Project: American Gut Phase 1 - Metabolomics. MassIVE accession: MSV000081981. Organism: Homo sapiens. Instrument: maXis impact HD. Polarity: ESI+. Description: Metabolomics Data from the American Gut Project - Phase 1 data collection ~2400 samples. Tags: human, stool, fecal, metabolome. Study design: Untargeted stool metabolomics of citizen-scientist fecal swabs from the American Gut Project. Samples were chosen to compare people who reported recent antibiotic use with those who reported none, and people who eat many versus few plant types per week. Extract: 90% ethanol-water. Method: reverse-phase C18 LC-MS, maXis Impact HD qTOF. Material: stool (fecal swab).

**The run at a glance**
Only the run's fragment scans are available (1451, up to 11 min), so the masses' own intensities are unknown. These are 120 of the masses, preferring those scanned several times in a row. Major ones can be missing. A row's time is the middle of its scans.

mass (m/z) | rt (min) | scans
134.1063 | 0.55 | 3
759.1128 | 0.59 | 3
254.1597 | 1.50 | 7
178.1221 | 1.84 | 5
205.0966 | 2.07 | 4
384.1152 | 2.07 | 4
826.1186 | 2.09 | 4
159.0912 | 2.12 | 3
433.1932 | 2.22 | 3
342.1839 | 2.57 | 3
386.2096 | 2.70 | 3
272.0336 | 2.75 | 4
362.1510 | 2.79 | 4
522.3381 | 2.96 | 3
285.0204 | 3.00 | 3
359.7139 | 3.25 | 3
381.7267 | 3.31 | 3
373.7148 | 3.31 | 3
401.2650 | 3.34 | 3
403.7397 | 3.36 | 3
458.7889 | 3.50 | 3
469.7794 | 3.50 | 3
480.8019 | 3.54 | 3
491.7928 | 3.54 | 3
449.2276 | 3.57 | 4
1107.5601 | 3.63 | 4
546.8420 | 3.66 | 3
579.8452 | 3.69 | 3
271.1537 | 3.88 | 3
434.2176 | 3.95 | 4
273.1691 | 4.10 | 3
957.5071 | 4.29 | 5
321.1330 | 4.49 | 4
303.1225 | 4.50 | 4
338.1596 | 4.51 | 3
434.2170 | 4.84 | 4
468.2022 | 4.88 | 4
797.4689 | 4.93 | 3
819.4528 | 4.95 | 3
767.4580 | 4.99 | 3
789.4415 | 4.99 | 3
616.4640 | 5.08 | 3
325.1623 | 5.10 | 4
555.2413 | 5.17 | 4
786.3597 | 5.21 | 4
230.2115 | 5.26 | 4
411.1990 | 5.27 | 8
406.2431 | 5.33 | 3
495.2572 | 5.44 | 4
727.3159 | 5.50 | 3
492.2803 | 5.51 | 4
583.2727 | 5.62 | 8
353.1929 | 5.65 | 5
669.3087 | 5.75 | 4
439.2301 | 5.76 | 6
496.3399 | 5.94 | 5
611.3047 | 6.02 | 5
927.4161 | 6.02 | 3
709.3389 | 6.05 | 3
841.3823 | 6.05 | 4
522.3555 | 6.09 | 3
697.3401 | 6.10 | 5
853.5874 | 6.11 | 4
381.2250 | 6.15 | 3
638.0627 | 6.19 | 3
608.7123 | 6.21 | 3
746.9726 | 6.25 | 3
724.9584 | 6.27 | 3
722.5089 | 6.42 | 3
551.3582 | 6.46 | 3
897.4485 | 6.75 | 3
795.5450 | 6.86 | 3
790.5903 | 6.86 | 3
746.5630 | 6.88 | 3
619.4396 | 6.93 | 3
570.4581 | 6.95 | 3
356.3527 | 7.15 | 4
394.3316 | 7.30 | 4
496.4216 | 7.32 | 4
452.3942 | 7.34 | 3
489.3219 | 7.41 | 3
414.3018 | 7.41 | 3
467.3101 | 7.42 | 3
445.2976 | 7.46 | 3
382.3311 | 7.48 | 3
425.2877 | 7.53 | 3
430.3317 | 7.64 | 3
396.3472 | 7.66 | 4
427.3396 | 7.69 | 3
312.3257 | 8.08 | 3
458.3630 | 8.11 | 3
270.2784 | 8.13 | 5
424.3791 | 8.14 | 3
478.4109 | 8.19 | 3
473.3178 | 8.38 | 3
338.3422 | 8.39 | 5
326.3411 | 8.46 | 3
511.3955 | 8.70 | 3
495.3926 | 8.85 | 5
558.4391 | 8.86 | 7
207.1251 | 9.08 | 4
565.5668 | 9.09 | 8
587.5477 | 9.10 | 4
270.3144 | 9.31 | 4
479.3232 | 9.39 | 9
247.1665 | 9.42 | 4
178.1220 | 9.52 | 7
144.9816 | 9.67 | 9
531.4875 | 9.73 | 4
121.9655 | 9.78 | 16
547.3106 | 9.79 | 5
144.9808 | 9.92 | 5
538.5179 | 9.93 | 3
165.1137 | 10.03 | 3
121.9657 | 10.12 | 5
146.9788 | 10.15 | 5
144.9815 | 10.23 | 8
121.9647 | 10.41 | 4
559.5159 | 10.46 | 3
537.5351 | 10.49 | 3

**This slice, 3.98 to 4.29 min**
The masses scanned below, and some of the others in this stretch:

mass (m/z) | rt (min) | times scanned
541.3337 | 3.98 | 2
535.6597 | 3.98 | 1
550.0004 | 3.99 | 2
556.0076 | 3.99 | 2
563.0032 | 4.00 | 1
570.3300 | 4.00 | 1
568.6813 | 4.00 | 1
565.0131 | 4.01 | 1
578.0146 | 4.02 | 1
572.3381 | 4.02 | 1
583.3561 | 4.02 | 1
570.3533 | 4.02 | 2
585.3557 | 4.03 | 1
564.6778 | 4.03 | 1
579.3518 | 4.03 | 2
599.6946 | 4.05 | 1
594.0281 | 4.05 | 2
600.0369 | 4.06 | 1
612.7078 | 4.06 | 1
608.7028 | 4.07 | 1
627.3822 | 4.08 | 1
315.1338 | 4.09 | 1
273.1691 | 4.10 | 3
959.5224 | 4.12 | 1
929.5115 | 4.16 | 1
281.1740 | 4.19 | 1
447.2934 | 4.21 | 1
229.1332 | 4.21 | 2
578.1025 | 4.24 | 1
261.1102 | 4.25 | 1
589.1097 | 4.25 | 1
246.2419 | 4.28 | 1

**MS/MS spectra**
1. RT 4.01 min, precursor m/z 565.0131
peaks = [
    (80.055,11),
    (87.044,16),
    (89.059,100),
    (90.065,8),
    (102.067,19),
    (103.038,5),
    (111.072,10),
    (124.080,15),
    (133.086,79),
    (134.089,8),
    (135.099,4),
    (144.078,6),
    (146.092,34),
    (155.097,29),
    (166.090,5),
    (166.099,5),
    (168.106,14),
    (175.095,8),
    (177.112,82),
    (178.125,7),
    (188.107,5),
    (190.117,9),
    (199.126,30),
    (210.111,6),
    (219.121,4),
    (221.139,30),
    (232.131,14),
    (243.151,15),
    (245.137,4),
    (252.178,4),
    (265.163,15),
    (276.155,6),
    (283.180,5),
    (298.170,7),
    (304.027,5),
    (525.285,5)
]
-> Fragments with one fitting formula: 146.092 C5H12N3O2+, 133.086 C6H13O3+, 103.038 C4H7O3+, 89.059 C4H9O2+, 87.044 C4H7O2+. Commonly read as 133.086 (polyethylene glycol unit), 89.059 (polyethylene glycol unit), though other structures fit. Formula: undetermined. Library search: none.

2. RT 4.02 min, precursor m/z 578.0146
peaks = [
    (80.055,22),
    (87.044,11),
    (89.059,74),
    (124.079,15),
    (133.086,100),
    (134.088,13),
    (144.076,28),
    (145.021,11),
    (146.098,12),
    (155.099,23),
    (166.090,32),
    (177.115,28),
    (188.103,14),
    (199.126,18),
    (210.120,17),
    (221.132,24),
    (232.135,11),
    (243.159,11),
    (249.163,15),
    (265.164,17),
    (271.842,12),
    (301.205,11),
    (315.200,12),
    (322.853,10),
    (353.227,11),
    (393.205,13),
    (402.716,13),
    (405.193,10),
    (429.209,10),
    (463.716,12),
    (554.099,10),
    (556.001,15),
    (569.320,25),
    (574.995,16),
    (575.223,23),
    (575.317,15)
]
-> Fragments with one fitting formula: 144.076 C5H10N3O2+, 133.086 C6H13O3+, 89.059 C4H9O2+, 87.044 C4H7O2+. Commonly read as 133.086 (polyethylene glycol unit), 89.059 (polyethylene glycol unit), though other structures fit. Formula: undetermined. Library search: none.

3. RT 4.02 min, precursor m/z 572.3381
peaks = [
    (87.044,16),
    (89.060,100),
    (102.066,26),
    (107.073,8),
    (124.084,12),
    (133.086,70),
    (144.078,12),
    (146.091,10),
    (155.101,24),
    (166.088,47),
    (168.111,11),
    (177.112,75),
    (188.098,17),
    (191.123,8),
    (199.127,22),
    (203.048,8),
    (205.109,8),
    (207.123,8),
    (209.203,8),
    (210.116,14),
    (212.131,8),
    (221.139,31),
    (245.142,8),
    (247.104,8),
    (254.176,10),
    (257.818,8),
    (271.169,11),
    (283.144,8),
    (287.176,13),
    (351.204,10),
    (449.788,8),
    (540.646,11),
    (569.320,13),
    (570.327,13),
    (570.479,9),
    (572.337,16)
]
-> [M+H]+ of C24H49N3O12, probably [N-]=[N+]=NCCOCCOCCOCCOCCOCCOCCOCCOCCOCCOCCOCCO. Estimated probability 0.73.
Structure candidates for C24H49N3O12 [M+H]+, most likely first:
[N-]=[N+]=NCCOCCOCCOCCOCCOCCOCCOCCOCCOCCOCCOCCO: 0.73
none of these: 0.27

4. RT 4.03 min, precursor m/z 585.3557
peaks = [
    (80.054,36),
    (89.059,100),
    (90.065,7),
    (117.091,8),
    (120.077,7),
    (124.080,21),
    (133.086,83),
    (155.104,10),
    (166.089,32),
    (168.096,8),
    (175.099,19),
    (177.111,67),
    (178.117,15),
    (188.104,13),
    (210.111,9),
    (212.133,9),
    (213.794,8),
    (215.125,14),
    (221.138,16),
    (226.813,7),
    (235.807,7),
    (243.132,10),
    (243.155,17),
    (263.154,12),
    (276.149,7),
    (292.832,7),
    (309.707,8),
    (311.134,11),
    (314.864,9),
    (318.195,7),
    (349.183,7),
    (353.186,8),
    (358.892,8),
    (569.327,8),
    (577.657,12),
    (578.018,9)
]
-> Fragments with one fitting formula: 133.086 C6H13O3+, 117.091 C6H13O2+, 89.059 C4H9O2+. Commonly read as 133.086 (polyethylene glycol unit), 89.059 (polyethylene glycol unit), though other structures fit. Formula: undetermined. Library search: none.

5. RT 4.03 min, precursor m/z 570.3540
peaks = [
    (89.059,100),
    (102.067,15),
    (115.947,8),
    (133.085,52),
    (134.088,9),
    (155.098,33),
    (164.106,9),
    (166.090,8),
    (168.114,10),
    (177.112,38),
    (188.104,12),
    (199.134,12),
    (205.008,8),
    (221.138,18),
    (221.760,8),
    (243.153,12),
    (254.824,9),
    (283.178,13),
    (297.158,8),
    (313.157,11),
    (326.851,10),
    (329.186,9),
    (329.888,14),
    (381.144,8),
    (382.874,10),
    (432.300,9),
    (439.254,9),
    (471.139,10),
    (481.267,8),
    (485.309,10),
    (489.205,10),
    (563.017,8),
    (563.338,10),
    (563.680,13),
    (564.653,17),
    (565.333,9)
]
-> Assigned product ions: 329.186 C17H30O4P+, 164.106 C10H14NO+. Best ion formula, uncertain: C30H53NO7P+. Estimated probability 0.55.

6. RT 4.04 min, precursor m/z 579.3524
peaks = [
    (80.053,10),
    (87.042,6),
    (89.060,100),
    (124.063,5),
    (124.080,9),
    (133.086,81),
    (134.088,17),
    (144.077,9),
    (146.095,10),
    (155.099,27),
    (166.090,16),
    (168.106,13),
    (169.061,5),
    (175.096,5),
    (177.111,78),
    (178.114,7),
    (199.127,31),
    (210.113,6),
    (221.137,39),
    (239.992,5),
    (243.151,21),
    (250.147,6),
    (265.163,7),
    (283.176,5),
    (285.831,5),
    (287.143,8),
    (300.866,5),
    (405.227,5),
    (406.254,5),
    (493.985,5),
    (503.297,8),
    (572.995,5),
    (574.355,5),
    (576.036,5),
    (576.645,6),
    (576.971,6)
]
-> Best ion formula, uncertain: C32H51O9+. This scan alone may not settle the call. Estimated probability 0.87.

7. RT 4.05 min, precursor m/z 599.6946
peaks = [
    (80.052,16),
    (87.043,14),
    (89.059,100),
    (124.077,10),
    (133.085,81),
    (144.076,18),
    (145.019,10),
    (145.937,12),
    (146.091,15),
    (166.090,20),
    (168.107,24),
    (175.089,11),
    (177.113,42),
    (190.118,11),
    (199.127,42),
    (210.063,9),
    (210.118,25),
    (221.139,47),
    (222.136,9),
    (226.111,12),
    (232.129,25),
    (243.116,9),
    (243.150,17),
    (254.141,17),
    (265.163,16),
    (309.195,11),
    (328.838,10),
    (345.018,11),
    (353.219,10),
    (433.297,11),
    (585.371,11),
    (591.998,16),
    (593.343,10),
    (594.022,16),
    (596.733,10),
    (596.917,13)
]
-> Fragments with one fitting formula: 144.076 C5H10N3O2+, 89.059 C4H9O2+, 87.043 C4H7O2+. Commonly read as 89.059 (polyethylene glycol unit), though other structures fit. Formula: undetermined. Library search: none.

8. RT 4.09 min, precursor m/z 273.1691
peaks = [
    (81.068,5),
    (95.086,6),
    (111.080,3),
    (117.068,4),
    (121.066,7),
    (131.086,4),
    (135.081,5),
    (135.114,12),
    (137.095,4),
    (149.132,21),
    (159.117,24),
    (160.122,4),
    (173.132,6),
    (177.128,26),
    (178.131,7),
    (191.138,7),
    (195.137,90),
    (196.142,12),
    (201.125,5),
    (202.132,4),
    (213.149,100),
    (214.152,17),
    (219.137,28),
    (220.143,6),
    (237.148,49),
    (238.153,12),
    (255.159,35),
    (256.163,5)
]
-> C14H25O5+; most likely C14H24O5 as [M+H]+. No structure assigned. Estimated probability 0.96.
Structure candidates for C14H24O5 [M+H]+, most likely first:
8-[5-(carboxymethyl)oxolan-2-yl]octanoic acid, O=C(O)CCCCCCCC1CCC(CC(=O)O)O1: 0.26
none of these: 0.74

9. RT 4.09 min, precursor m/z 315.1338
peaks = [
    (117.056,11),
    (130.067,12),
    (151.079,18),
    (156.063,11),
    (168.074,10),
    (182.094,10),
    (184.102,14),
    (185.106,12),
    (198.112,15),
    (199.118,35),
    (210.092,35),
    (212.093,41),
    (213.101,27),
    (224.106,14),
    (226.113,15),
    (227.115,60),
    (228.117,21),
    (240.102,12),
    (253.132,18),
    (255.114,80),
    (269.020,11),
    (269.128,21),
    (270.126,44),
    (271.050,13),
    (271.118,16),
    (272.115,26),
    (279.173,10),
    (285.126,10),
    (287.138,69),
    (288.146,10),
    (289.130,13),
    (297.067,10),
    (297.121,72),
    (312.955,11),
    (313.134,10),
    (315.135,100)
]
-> Precursor loses CO to 287.138, CH2O2 to 269.128, C2H5NO2 to 240.102. Formula: undetermined. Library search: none.

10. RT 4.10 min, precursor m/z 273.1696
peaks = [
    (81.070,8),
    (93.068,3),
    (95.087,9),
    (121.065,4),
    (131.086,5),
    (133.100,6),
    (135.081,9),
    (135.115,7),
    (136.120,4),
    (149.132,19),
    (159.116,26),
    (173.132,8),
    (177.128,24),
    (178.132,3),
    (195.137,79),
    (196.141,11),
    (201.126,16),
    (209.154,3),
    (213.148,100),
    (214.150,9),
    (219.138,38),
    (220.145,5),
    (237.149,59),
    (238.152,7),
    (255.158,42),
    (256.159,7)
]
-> C14H25O5+; most likely C14H24O5 as [M+H]+. No structure assigned. Estimated probability 0.96.
Structure candidates for C14H24O5 [M+H]+, most likely first:
8-[5-(carboxymethyl)oxolan-2-yl]octanoic acid, O=C(O)CCCCCCCC1CCC(CC(=O)O)O1: 0.26
none of these: 0.74

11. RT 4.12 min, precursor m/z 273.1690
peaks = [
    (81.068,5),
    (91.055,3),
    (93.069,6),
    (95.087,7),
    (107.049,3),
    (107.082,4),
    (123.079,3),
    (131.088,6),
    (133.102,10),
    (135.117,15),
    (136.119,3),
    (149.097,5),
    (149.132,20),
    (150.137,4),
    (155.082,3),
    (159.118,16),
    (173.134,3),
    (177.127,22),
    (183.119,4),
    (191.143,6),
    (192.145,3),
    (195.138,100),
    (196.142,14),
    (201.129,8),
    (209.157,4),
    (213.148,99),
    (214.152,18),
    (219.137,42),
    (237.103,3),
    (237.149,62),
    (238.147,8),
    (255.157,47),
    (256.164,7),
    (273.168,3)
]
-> Precursor loses 3 H2O to 219.137, C2H4O2 to 213.148. Fragments with one fitting formula: 149.132 C11H17+, 135.117 C10H15+, 93.069 C7H9+. Formula: undetermined. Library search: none.

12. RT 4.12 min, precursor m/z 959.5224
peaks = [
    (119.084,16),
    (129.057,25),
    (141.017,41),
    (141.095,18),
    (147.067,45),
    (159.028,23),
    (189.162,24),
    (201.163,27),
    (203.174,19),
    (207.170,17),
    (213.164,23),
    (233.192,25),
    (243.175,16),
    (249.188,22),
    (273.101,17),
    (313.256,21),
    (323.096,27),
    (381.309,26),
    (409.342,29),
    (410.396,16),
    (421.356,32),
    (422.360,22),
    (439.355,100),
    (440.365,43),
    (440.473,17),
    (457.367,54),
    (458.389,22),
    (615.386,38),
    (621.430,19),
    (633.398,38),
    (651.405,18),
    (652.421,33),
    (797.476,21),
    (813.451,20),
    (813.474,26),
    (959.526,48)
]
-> C48H79O19+; most likely C48H78O19 as [M+H]+. No structure assigned. Estimated probability 0.74.
Structure candidates for C48H78O19 [M+H]+, most likely first:
CC1OC(OC2C(OC3C(OC4CCC5(C)C(CCC6(C)C5CC=C5C7CC(C)(CO)CC(O)C7(C)CCC56C)C4(C)CO)OC(C(=O)O)C(O)C3O)OC(CO)C(O)C2O)C(O)C(O)C1O: 0.22
soyasaponin A3, CC1OC(OC2C(OC3C(OC4CCC5(C)C(CCC6(C)C5CC=C5C7CC(C)(C)C(O)C(O)C7(C)CCC56C)C4(C)CO)OC(C(=O)O)C(O)C3O)OC(CO)C(O)C2O)C(O)C(O)C1O: 0.08
none of these: 0.70

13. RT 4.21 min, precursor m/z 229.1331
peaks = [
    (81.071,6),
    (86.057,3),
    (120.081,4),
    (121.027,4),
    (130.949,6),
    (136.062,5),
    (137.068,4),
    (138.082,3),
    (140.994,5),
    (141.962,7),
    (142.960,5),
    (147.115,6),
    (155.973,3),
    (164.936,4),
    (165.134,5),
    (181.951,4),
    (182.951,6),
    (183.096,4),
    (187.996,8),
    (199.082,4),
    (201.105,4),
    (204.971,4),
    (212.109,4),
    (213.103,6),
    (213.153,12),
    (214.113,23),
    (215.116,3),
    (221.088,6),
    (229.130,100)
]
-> Fragments with one fitting formula: 120.081 C8H10N+. Formula: undetermined. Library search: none.

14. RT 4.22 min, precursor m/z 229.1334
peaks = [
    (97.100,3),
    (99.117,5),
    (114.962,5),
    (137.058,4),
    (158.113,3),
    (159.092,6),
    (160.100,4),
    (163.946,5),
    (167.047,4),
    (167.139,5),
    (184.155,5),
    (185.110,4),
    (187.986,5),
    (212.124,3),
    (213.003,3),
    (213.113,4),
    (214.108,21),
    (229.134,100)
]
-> Peaks explained: 159.092 C10H11N2+, 97.100 C7H13+. C14H17N2O+; most likely C14H16N2O as [M+H]+. No structure assigned.

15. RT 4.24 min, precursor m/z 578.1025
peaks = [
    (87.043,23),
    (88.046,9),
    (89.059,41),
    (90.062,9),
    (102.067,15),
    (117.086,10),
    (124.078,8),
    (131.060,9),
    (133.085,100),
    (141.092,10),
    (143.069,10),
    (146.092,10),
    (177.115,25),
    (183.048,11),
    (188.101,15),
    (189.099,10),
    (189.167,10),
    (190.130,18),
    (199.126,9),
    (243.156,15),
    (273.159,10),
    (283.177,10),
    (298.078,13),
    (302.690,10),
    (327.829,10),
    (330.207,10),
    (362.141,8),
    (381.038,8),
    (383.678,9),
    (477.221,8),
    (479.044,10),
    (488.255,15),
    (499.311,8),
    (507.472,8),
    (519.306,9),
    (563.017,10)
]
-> Fragments with one fitting formula: 146.092 C5H12N3O2+, 131.060 C8H7N2+, 87.043 C4H7O2+. Formula: undetermined. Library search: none.

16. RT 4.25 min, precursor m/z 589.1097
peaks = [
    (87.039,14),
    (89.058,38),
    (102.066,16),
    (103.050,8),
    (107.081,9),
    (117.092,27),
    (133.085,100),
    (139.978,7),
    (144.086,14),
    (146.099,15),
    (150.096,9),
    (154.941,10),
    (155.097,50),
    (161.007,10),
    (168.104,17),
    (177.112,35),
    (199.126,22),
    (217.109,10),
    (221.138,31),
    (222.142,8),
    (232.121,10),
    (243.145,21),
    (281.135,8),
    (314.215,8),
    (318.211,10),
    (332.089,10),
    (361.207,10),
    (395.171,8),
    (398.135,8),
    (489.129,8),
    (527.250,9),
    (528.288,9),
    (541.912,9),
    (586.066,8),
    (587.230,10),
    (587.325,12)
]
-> Fragments with one fitting formula: 107.081 C3H11N2O2+, 103.050 C3H7N2O2+, 102.066 C3H8N3O+. Formula: undetermined. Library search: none.

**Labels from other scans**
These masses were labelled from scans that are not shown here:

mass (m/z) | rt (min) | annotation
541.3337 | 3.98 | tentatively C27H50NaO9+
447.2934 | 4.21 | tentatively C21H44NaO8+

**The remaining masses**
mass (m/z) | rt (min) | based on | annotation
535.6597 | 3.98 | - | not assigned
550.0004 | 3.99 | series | probably an ethoxylated polymer, in a series 44.026 Da apart in neutral mass
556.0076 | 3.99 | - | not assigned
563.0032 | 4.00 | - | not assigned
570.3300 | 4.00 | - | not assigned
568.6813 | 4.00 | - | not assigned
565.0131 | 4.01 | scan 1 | not assigned
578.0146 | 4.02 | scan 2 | not assigned
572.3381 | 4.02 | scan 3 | likely [N-]=[N+]=NCCOCCOCCOCCOCCOCCOCCOCCOCCOCCOCCOCCO, C24H49N3O12 [M+H]+, usually a lab contaminant
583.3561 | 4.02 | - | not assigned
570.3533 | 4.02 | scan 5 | tentatively C30H53NO7P+
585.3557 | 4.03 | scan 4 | not assigned
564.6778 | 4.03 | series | probably an ethoxylated polymer, in a series 44.026 Da apart in neutral mass
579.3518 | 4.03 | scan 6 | tentatively C32H51O9+, in a PEG-type series, so probably a contaminant
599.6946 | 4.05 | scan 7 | not assigned
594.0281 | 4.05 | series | probably an ethoxylated polymer, in a series 44.026 Da apart in neutral mass
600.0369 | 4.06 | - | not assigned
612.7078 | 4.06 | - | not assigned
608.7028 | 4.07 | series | probably an ethoxylated polymer, in a series 44.026 Da apart in neutral mass
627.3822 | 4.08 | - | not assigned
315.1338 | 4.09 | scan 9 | not assigned
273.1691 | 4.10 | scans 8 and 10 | probably C14H24O5 [M+H]+
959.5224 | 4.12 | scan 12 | probably C48H78O19 [M+H]+
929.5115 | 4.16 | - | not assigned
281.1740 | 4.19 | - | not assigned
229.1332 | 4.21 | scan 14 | probably C14H16N2O [M+H]+
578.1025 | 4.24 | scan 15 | not assigned
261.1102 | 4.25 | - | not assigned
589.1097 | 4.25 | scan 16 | not assigned
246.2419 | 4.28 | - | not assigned